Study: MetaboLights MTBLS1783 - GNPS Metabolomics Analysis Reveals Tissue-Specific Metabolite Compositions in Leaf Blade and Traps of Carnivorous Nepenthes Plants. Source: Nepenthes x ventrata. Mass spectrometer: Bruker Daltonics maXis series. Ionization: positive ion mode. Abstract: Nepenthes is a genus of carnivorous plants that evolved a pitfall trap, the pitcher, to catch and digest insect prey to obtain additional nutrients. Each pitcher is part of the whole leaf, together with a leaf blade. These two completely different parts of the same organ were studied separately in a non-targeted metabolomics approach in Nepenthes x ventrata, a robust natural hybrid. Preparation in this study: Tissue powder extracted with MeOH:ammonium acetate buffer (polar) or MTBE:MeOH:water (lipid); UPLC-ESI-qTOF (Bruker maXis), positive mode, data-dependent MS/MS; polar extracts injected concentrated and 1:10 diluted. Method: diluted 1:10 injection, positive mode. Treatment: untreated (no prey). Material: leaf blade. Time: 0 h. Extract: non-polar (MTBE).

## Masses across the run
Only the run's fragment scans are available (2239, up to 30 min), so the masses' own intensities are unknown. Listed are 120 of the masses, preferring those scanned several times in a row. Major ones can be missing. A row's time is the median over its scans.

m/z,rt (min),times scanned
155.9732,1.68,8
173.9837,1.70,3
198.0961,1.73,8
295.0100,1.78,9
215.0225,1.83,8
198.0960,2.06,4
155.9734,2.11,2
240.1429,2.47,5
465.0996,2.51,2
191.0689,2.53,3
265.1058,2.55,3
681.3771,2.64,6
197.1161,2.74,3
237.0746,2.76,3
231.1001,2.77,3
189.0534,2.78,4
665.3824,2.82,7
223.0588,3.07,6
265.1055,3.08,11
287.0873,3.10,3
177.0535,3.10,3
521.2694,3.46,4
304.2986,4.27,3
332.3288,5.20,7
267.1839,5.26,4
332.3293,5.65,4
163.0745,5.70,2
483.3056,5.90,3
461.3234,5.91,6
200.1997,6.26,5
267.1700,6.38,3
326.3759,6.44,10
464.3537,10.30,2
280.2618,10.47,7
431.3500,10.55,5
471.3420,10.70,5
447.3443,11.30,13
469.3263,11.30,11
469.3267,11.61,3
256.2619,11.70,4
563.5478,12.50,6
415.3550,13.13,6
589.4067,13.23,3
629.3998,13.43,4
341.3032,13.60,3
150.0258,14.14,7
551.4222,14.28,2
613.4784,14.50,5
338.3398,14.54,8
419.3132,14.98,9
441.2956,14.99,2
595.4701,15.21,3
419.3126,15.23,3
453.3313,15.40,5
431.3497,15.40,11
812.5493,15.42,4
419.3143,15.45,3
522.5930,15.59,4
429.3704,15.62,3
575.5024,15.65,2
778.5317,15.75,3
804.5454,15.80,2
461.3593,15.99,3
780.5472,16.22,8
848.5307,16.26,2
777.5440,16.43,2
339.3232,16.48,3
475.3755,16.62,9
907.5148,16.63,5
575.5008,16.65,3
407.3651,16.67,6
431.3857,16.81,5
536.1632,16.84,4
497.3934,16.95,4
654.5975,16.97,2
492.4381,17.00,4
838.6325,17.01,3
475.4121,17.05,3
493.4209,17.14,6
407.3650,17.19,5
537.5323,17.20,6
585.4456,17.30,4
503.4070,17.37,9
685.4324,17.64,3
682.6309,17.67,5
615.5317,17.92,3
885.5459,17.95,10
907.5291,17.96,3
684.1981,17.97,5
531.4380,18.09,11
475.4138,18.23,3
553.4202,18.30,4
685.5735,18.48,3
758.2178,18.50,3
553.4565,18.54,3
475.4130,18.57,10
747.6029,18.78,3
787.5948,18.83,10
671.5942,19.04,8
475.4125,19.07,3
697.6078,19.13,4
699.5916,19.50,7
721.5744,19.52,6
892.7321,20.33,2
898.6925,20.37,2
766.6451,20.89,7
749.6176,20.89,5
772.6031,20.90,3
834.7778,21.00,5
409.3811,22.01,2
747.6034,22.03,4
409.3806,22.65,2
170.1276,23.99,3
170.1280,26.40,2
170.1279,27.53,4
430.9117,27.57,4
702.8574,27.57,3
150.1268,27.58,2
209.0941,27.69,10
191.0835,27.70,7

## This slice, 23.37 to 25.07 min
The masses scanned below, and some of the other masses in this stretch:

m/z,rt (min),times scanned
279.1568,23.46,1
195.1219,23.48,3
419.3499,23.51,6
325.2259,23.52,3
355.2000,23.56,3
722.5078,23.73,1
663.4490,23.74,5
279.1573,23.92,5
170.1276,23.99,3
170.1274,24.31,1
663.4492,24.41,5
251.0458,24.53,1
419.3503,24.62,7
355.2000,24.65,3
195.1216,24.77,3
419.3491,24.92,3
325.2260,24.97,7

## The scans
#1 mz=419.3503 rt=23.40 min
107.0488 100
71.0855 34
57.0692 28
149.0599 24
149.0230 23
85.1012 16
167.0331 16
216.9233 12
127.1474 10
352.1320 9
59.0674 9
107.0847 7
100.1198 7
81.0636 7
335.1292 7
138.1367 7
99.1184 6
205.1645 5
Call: C27H47O3+; most likely C27H46O3 as [M+H]+. No structure assigned. Likely class: Fatty Acyls.
Possible structures for C27H46O3 [M+H]+ (probability):
  29% octadecyl 3-(4-hydroxyphenyl)propanoate, CCCCCCCCCCCCCCCCCCOC(=O)CCc1ccc(O)cc1
  71% not listed
Fragment ions:
  57.0692: C4H9+
  71.0855: C5H11+
  85.1012: C6H13+
  107.0488: C7H7O+
  107.0847: C8H11+
  127.1474: C9H19+
  149.0599: C9H9O2+

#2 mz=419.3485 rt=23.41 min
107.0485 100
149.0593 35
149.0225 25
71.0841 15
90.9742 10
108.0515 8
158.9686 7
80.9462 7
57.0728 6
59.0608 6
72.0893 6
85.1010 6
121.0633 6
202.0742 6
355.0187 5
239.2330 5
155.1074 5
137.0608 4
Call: C27H47O3+; most likely C27H46O3 as [M+H]+. No structure assigned. This scan alone may not settle the call.
Possible structures for C27H46O3 [M+H]+ (probability):
  30% octadecyl 3-(4-hydroxyphenyl)propanoate, CCCCCCCCCCCCCCCCCCOC(=O)CCc1ccc(O)cc1
  3% 3-(4-octadecoxyphenyl)propanoic acid, CCCCCCCCCCCCCCCCCCOc1ccc(CCC(=O)O)cc1
  67% not listed
Fragment ions:
  85.1010: C6H13+
  107.0485: C7H7O+
  149.0593: C9H9O2+

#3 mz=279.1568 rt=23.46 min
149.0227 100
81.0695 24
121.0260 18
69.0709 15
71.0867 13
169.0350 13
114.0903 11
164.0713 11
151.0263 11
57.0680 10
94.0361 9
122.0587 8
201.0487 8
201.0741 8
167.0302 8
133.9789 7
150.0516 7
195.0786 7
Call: C16H23O4+; most likely C16H22O4 as [M+H]+. No structure assigned. Likely class: Benzene and substituted derivatives.
Possible structures for C16H22O4 [M+H]+ (probability):
  19% Octyl hydrogen phthalate, CCCCCCCCOC(=O)c1ccccc1C(=O)O
  9% Diisobutyl phthalate, CC(C)COC(=O)c1ccccc1C(=O)OCC(C)C
  6% Dibutyl phthalate, CCCCOC(=O)c1ccccc1C(=O)OCCCC
  66% not listed
Fragment ions:
  81.0695: C6H9+ (loss of C10H14O4)
  149.0227: C8H5O3+ (loss of C8H18O)

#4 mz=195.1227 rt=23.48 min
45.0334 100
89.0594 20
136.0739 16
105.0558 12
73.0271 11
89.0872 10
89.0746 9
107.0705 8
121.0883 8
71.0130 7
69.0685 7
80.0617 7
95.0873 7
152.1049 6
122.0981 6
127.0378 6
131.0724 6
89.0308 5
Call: By mass alone: 107.0705 C4H11O3+, 89.0594 C4H9O2+, 45.0334 C2H5O+. Possible markers: 89.0594 (polyethylene glycol unit). No formula scored well. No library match.

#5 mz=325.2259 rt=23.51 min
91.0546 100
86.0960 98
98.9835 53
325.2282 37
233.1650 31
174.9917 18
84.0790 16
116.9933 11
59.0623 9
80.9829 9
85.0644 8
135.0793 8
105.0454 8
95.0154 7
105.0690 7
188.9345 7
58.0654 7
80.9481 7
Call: Likely Denatonium, CC[N+](CC)(CC(=O)Nc1c(C)cccc1C)Cc1ccccc1 (C21H29N2O, [M]+). Likely class: Carboxylic acids and derivatives.
Possible structures for C21H29N2O [M]+ (probability):
  86% Denatonium, CC[N+](CC)(CC(=O)Nc1c(C)cccc1C)Cc1ccccc1
  14% not listed
Fragment ions:
  58.0654: C3H8N+
  85.0644: C5H9O+
  86.0960: C5H12N+
  91.0546: C7H7+ benzyl/tropylium
  105.0454: C6H5N2+
  105.0690: C8H9+ from *c1c(C)cccc1C
  135.0793: C9H11O+ (loss of C12H18N2)
  233.1650: C14H21N2O+ (loss of C7H8)
  325.2282: C21H29N2O+ precursor

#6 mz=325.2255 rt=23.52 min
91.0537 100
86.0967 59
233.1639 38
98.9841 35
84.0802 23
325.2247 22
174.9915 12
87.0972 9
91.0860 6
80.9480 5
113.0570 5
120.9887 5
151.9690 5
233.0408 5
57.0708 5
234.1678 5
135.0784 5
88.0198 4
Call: Likely Denatonium, CC[N+](CC)(CC(=O)Nc1c(C)cccc1C)Cc1ccccc1 (C21H29N2O, [M]+). Likely class: Carboxylic acids and derivatives.
Possible structures for C21H29N2O [M]+ (probability):
  87% Denatonium, CC[N+](CC)(CC(=O)Nc1c(C)cccc1C)Cc1ccccc1
  13% not listed
Fragment ions:
  84.0802: C5H10N+
  86.0967: C5H12N+
  91.0537: C7H7+ benzyl/tropylium
  91.0860: C3H11N2O+
  233.1639: C14H21N2O+ (loss of C7H8)
  325.2247: C21H29N2O+ precursor

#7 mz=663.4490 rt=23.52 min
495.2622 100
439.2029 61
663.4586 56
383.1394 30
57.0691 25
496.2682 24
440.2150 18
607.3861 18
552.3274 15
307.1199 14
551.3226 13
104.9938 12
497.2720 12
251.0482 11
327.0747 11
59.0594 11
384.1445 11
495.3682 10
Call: By mass alone: 57.0691 C4H9+. Tentative formulas, best first: C44H59N2O3+, score 0.10. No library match.

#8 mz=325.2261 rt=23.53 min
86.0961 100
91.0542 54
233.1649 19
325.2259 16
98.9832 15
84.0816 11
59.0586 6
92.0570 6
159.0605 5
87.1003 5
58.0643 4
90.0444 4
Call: Likely Denatonium, CC[N+](CC)(CC(=O)Nc1c(C)cccc1C)Cc1ccccc1 (C21H29N2O, [M]+). Likely class: Carboxylic acids and derivatives. This scan alone may not settle the call.
Possible structures for C21H29N2O [M]+ (probability):
  84% Denatonium, CC[N+](CC)(CC(=O)Nc1c(C)cccc1C)Cc1ccccc1
  16% not listed
Fragment ions:
  58.0643: C3H8N+
  86.0961: C5H12N+
  91.0542: C7H7+ benzyl/tropylium
  233.1649: C14H21N2O+ (loss of C7H8)
  325.2259: C21H29N2O+ precursor

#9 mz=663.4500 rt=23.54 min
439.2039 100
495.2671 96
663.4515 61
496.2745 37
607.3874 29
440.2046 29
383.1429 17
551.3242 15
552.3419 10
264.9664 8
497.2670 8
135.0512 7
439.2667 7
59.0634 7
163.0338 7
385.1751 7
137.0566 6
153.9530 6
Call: Likely Tris(2,4-di-tert-butylphenyl)phosphate, CC(C)(C)c1ccc(OP(=O)(Oc2ccc(C(C)(C)C)cc2C(C)(C)C)Oc2ccc(C(C)(C)C)cc2C(C)(C)C)c(C(C)(C)C)c1 (C42H63O4P, [M+H]+). Likely class: Organic phosphoric acids and derivatives.
Possible structures for C42H63O4P [M+H]+ (probability):
  79% Tris(2,4-di-tert-butylphenyl)phosphate, CC(C)(C)c1ccc(OP(=O)(Oc2ccc(C(C)(C)C)cc2C(C)(C)C)Oc2ccc(C(C)(C)C)cc2C(C)(C)C)c(C(C)(C)C)c1
  21% not listed
Fragment ions:
  439.2039: C26H32O4P+
  495.2671: C30H40O4P+ (loss of C12H24)
  496.2745: C30H41O4P+•
  607.3874: C38H56O4P+ (loss of C4H8)
  663.4515: C42H64O4P+ precursor

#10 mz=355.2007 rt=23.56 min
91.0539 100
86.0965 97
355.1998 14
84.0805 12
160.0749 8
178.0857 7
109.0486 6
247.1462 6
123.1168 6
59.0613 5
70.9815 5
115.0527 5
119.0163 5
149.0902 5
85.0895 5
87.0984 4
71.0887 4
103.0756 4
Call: Composition C21H27N2O3+; not identified further. This scan alone may not settle the call.
Fragment ions:
  84.0805: C5H10N+
  86.0965: C5H12N+
  91.0539: C7H7+
  103.0756: C5H11O2+
  123.1168: C9H15+
  160.0749: C10H10NO+ (loss of C11H17NO2)
  178.0857: C10H12NO2+ (loss of C11H15NO)
  355.1998: C21H27N2O3+ precursor

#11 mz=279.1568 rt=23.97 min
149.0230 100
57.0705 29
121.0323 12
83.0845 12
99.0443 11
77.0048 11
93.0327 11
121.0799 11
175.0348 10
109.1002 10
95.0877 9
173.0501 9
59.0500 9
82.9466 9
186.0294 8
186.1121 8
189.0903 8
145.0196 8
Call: C16H23O4+; most likely C16H22O4 as [M+H]+. No structure assigned. Likely class: Benzene and substituted derivatives.
Possible structures for C16H22O4 [M+H]+ (probability):
  11% Diisobutyl phthalate, CC(C)COC(=O)c1ccccc1C(=O)OCC(C)C
  7% Dibutyl phthalate, CCCCOC(=O)c1ccccc1C(=O)OCCCC
  4% Octyl hydrogen phthalate, CCCCCCCCOC(=O)c1ccccc1C(=O)O
  78% not listed
Fragment ions:
  57.0705: C4H9+
  83.0845: C6H11+ (loss of C10H12O4)
  93.0327: C6H5O+ (loss of C10H18O3)
  99.0443: C5H7O2+ (loss of C11H16O2)
  109.1002: C8H13+ (loss of C8H10O4)
  149.0230: C8H5O3+ (loss of C8H18O)
  189.0903: C12H13O2+ (loss of C4H10O2)

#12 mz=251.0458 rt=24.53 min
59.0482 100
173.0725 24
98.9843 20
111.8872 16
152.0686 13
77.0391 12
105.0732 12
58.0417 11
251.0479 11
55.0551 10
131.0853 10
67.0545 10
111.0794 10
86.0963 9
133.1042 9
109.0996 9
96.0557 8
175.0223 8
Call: By mass alone: 131.0853 C10H11+, 77.0391 C6H5+, 67.0545 C5H7+. No formula scored well. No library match.

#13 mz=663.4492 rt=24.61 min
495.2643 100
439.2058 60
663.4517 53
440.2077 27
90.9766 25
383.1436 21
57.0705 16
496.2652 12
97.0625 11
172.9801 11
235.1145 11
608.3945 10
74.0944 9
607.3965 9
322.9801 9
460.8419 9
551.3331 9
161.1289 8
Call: C42H64O4P+; most likely C42H63O4P as [M+H]+. No structure assigned.

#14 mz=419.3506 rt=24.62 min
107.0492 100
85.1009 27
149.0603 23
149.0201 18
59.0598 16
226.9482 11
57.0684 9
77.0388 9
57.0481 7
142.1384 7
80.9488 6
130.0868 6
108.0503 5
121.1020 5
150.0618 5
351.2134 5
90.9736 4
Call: C27H47O3+; most likely C27H46O3 as [M+H]+. No structure assigned. This scan alone may not settle the call.
Possible structures for C27H46O3 [M+H]+ (probability):
  30% octadecyl 3-(4-hydroxyphenyl)propanoate, CCCCCCCCCCCCCCCCCCOC(=O)CCc1ccc(O)cc1
  3% 3-(4-octadecoxyphenyl)propanoic acid, CCCCCCCCCCCCCCCCCCOc1ccc(CCC(=O)O)cc1
  67% not listed
Fragment ions:
  77.0388: C6H5+
  85.1009: C6H13+
  107.0492: C7H7O+
  149.0603: C9H9O2+

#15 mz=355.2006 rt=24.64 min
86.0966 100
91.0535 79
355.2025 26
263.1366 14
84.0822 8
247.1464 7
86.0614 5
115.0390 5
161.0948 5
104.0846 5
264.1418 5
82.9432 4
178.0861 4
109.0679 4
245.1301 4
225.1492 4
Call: By mass alone: 115.0390 C5H7O3+, 91.0535 C7H7+, 86.0966 C5H12N+. Possible markers: 91.0535 (benzyl or tropylium), 86.0966 (leucine or isoleucine immonium). Tentative formulas, best first: C21H27N2O3+, score 0.15. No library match.

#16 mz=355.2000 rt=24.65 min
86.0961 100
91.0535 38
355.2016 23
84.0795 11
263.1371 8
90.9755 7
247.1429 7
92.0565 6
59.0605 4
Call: Tentative formulas, best first: C21H27N2O3+, score 0.52. Top candidate: [M+H]+ of C21H26N2O3. If C21H27N2O3+: assigned product ions: 247.1429 C14H19N2O2+, 91.0535 C7H7+, 86.0961 C5H12N+, 59.0605 C2H7N2+. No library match.

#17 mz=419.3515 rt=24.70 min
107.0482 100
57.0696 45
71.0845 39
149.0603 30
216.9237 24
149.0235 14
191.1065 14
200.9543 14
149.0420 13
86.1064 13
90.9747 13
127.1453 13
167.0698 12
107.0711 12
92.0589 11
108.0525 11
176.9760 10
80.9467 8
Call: C27H47O3+; most likely C27H46O3 as [M+H]+. No structure assigned. This scan alone may not settle the call.
Possible structures for C27H46O3 [M+H]+ (probability):
  25% decyl 3-(3,5-ditert-butyl-4-hydroxyphenyl)propanoate, CCCCCCCCCCOC(=O)CCc1cc(C(C)(C)C)c(O)c(C(C)(C)C)c1
  7% octadecyl 3-(4-hydroxyphenyl)propanoate, CCCCCCCCCCCCCCCCCCOC(=O)CCc1ccc(O)cc1
  5% CCC(C)CCCCCCOC(=O)CCc1cc(C(C)(C)C)c(O)c(C(C)(C)C)c1
  4% octadecyl 3-(2-hydroxyphenyl)propanoate, CCCCCCCCCCCCCCCCCCOC(=O)CCc1ccccc1O
  3% octadecyl 3-(3-hydroxyphenyl)propanoate, CCCCCCCCCCCCCCCCCCOC(=O)CCc1cccc(O)c1
  56% not listed
Fragment ions:
  57.0696: C4H9+
  71.0845: C5H11+
  107.0482: C7H7O+
  149.0603: C9H9O2+
  167.0698: C9H11O3+
  191.1065: C12H15O2+

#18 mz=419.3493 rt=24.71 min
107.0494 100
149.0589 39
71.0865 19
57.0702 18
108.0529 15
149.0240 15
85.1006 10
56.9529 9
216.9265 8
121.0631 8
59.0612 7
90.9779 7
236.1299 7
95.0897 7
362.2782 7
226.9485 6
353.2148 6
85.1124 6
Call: C27H47O3+; most likely C27H46O3 as [M+H]+. No structure assigned. This scan alone may not settle the call.
Possible structures for C27H46O3 [M+H]+ (probability):
  30% octadecyl 3-(4-hydroxyphenyl)propanoate, CCCCCCCCCCCCCCCCCCOC(=O)CCc1ccc(O)cc1
  3% 3-(4-octadecoxyphenyl)propanoic acid, CCCCCCCCCCCCCCCCCCOc1ccc(CCC(=O)O)cc1
  67% not listed
Fragment ions:
  57.0702: C4H9+
  85.1006: C6H13+
  107.0494: C7H7O+
  149.0589: C9H9O2+

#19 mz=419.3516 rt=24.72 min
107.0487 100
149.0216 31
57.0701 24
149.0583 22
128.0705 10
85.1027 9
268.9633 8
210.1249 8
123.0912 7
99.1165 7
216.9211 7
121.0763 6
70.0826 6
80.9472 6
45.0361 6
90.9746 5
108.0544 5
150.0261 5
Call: Ion formula probably C27H47O3+. This scan alone may not settle the call.
Possible structures for C27H46O3 [M+H]+ (probability):
  8% octadecyl 3-(4-hydroxyphenyl)propanoate, CCCCCCCCCCCCCCCCCCOC(=O)CCc1ccc(O)cc1
  4% 21-(4-hydroxyphenyl)henicosanoic acid, O=C(O)CCCCCCCCCCCCCCCCCCCCc1ccc(O)cc1
  4% nonadecyl 2-(4-hydroxyphenyl)acetate, CCCCCCCCCCCCCCCCCCCOC(=O)Cc1ccc(O)cc1
  4% 3-(4-octadecoxyphenyl)propanoic acid, CCCCCCCCCCCCCCCCCCOc1ccc(CCC(=O)O)cc1
  3% octadecyl 3-(2-hydroxyphenyl)propanoate, CCCCCCCCCCCCCCCCCCOC(=O)CCc1ccccc1O
  77% not listed
Fragment ions:
  57.0701: C4H9+
  99.1165: C7H15+
  107.0487: C7H7O+

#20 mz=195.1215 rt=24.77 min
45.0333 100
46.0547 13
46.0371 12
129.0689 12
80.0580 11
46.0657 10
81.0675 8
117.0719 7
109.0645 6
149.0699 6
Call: Ion formula probably C8H19O5+.
Fragment ions:
  45.0333: C2H5O+ (loss of C6H14O4)
  109.0645: C7H9O+

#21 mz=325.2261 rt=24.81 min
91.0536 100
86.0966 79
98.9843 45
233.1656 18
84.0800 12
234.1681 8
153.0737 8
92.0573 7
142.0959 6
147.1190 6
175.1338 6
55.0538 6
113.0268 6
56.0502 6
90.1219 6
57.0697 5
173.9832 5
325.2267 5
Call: Likely Denatonium, CC[N+](CC)(CC(=O)Nc1c(C)cccc1C)Cc1ccccc1 (C21H29N2O, [M]+). This scan alone may not settle the call.
Possible structures for C21H29N2O [M]+ (probability):
  84% Denatonium, CC[N+](CC)(CC(=O)Nc1c(C)cccc1C)Cc1ccccc1
  16% not listed
Fragment ions:
  55.0538: C4H7+
  56.0502: C3H6N+
  57.0697: C4H9+
  84.0800: C5H10N+
  86.0966: C5H12N+
  91.0536: C7H7+ benzyl/tropylium
  325.2267: C21H29N2O+ precursor

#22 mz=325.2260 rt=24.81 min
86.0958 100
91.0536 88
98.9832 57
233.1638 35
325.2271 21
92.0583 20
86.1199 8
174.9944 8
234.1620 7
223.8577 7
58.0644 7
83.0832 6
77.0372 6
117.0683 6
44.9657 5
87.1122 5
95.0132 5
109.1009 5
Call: Likely Denatonium, CC[N+](CC)(CC(=O)Nc1c(C)cccc1C)Cc1ccccc1 (C21H29N2O, [M]+). Likely class: Carboxylic acids and derivatives.
Possible structures for C21H29N2O [M]+ (probability):
  86% Denatonium, CC[N+](CC)(CC(=O)Nc1c(C)cccc1C)Cc1ccccc1
  14% not listed
Fragment ions:
  58.0644: C3H8N+
  86.0958: C5H12N+
  91.0536: C7H7+ benzyl/tropylium
  109.1009: C8H13+
  233.1638: C14H21N2O+ (loss of C7H8)
  325.2271: C21H29N2O+ precursor

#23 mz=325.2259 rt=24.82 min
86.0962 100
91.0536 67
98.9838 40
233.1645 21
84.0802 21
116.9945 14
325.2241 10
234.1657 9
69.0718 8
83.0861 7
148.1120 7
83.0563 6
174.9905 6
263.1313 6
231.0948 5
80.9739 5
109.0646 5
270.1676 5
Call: Likely Denatonium, CC[N+](CC)(CC(=O)Nc1c(C)cccc1C)Cc1ccccc1 (C21H29N2O, [M]+). Likely class: Carboxylic acids and derivatives.
Possible structures for C21H29N2O [M]+ (probability):
  86% Denatonium, CC[N+](CC)(CC(=O)Nc1c(C)cccc1C)Cc1ccccc1
  14% not listed
Fragment ions:
  83.0861: C6H11+
  84.0802: C5H10N+
  86.0962: C5H12N+
  91.0536: C7H7+ benzyl/tropylium
  109.0646: C7H9O+
  148.1120: C10H14N+ (loss of C11H15NO)
  233.1645: C14H21N2O+ (loss of C7H8)
  325.2241: C21H29N2O+ precursor

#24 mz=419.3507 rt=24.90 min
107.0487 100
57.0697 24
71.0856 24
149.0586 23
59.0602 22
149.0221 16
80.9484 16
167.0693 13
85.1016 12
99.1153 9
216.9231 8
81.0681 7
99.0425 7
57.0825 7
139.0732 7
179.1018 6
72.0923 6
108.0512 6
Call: C27H47O3+; most likely C27H46O3 as [M+H]+. No structure assigned. Likely class: Fatty Acyls. This scan alone may not settle the call.
Possible structures for C27H46O3 [M+H]+ (probability):
  29% octadecyl 3-(4-hydroxyphenyl)propanoate, CCCCCCCCCCCCCCCCCCOC(=O)CCc1ccc(O)cc1
  71% not listed
Fragment ions:
  57.0697: C4H9+
  71.0856: C5H11+
  85.1016: C6H13+
  107.0487: C7H7O+
  149.0586: C9H9O2+
  167.0693: C9H11O3+

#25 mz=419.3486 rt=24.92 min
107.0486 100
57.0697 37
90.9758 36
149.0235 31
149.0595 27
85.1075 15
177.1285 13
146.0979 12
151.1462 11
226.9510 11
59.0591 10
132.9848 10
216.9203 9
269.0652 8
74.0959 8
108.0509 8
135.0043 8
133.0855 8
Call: Composition C27H47O3+; not identified further. This scan alone may not settle the call.
Possible structures for C27H46O3 [M+H]+ (probability):
  7% octadecyl 3-(4-hydroxyphenyl)propanoate, CCCCCCCCCCCCCCCCCCOC(=O)CCc1ccc(O)cc1
  5% 21-(4-hydroxyphenyl)henicosanoic acid, O=C(O)CCCCCCCCCCCCCCCCCCCCc1ccc(O)cc1
  4% 3-(4-octadecoxyphenyl)propanoic acid, CCCCCCCCCCCCCCCCCCOc1ccc(CCC(=O)O)cc1
  4% octadecyl 3-(2-hydroxyphenyl)propanoate, CCCCCCCCCCCCCCCCCCOC(=O)CCc1ccccc1O
  3% 3-(4-hydroxyphenyl)propyl octadecanoate, CCCCCCCCCCCCCCCCCC(=O)OCCCc1ccc(O)cc1
  77% not listed
Fragment ions:
  57.0697: C4H9+
  107.0486: C7H7O+
  149.0595: C9H9O2+

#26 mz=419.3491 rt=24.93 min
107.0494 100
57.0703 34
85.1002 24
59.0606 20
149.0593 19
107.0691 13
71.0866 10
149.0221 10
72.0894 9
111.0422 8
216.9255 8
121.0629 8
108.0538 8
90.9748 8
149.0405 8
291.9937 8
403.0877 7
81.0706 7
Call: Composition C27H47O3+; not identified further. This scan alone may not settle the call.
Possible structures for C27H46O3 [M+H]+ (probability):
  13% octadecyl 3-(4-hydroxyphenyl)propanoate, CCCCCCCCCCCCCCCCCCOC(=O)CCc1ccc(O)cc1
  6% nonadecyl 2-(4-hydroxyphenyl)acetate, CCCCCCCCCCCCCCCCCCCOC(=O)Cc1ccc(O)cc1
  5% 21-(4-hydroxyphenyl)henicosanoic acid, O=C(O)CCCCCCCCCCCCCCCCCCCCc1ccc(O)cc1
  5% 3-(4-hydroxyphenyl)propyl octadecanoate, CCCCCCCCCCCCCCCCCC(=O)OCCCc1ccc(O)cc1
  4% 3-(4-octadecoxyphenyl)propanoic acid, CCCCCCCCCCCCCCCCCCOc1ccc(CCC(=O)O)cc1
  67% not listed
Fragment ions:
  57.0703: C4H9+
  81.0706: C6H9+
  85.1002: C6H13+
  107.0494: C7H7O+
  107.0691: C4H11O3+
  149.0593: C9H9O2+

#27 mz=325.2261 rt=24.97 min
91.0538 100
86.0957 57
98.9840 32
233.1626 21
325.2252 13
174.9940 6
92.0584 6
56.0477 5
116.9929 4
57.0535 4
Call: Likely Denatonium, CC[N+](CC)(CC(=O)Nc1c(C)cccc1C)Cc1ccccc1 (C21H29N2O, [M]+). Likely class: Carboxylic acids and derivatives. This scan alone may not settle the call.
Possible structures for C21H29N2O [M]+ (probability):
  73% Denatonium, CC[N+](CC)(CC(=O)Nc1c(C)cccc1C)Cc1ccccc1
  27% not listed
Fragment ions:
  86.0957: C5H12N+
  91.0538: C7H7+ benzyl/tropylium
  325.2252: C21H29N2O+ precursor

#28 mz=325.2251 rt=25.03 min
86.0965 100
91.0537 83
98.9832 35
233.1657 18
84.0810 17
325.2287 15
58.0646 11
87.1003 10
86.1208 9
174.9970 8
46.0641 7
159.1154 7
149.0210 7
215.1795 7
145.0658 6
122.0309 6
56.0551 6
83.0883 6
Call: Likely Denatonium, CC[N+](CC)(CC(=O)Nc1c(C)cccc1C)Cc1ccccc1 (C21H29N2O, [M]+). Likely class: Carboxylic acids and derivatives. This scan alone may not settle the call.
Possible structures for C21H29N2O [M]+ (probability):
  83% Denatonium, CC[N+](CC)(CC(=O)Nc1c(C)cccc1C)Cc1ccccc1
  17% not listed
Fragment ions:
  46.0641: C2H8N+
  58.0646: C3H8N+
  84.0810: C5H10N+
  86.0965: C5H12N+
  91.0537: C7H7+ benzyl/tropylium
  215.1795: C16H23+ (loss of C5H6N2O)
  325.2287: C21H29N2O+ precursor

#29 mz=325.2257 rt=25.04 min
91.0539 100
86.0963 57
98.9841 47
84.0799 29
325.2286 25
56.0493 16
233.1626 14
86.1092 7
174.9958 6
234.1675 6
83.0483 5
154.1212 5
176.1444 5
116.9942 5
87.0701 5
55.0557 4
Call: Likely Denatonium, CC[N+](CC)(CC(=O)Nc1c(C)cccc1C)Cc1ccccc1 (C21H29N2O, [M]+). Likely class: Carboxylic acids and derivatives. This scan alone may not settle the call.
Possible structures for C21H29N2O [M]+ (probability):
  84% Denatonium, CC[N+](CC)(CC(=O)Nc1c(C)cccc1C)Cc1ccccc1
  16% not listed
Fragment ions:
  56.0493: C3H6N+
  83.0483: C5H7O+
  84.0799: C5H10N+
  86.0963: C5H12N+
  91.0539: C7H7+ benzyl/tropylium
  325.2286: C21H29N2O+ precursor

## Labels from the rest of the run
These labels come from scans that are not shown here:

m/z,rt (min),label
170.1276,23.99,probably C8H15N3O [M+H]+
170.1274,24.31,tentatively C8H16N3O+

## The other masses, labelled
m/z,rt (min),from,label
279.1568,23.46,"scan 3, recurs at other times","probably C16H22O4 [M+H]+ (perhaps background, or a peak's tail)"
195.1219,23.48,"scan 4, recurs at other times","unassigned (perhaps background, or a peak's tail)"
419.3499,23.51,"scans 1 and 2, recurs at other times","probably C27H46O3 [M+H]+ (perhaps background, or a peak's tail)"
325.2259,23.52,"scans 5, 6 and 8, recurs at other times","likely Denatonium, C21H29N2O [M]+, usually a lab contaminant (perhaps background, or a peak's tail)"
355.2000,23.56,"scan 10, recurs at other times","probably C21H27N2O3+ (perhaps background, or a peak's tail)"
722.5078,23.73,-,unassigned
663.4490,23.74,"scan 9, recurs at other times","likely Tris(2,4-di-tert-butylphenyl)phosphate, C42H63O4P [M+H]+, usually a lab contaminant (perhaps background, or a peak's tail)"
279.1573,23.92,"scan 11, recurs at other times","probably C16H22O4 [M+H]+ (perhaps background, or a peak's tail)"
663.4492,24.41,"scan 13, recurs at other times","probably C42H63O4P [M+H]+ (perhaps background, or a peak's tail)"
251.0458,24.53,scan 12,unassigned
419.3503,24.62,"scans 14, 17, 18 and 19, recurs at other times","probably C27H46O3 [M+H]+ (perhaps background, or a peak's tail)"
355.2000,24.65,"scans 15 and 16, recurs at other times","unassigned (perhaps background, or a peak's tail)"
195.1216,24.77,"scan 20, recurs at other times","tentatively C8H19O5+ (perhaps background, or a peak's tail)"
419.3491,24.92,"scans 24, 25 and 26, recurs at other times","probably C27H46O3 [M+H]+ (perhaps background, or a peak's tail)"
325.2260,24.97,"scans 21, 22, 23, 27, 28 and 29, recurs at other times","likely Denatonium, C21H29N2O [M]+, usually a lab contaminant (perhaps background, or a peak's tail)"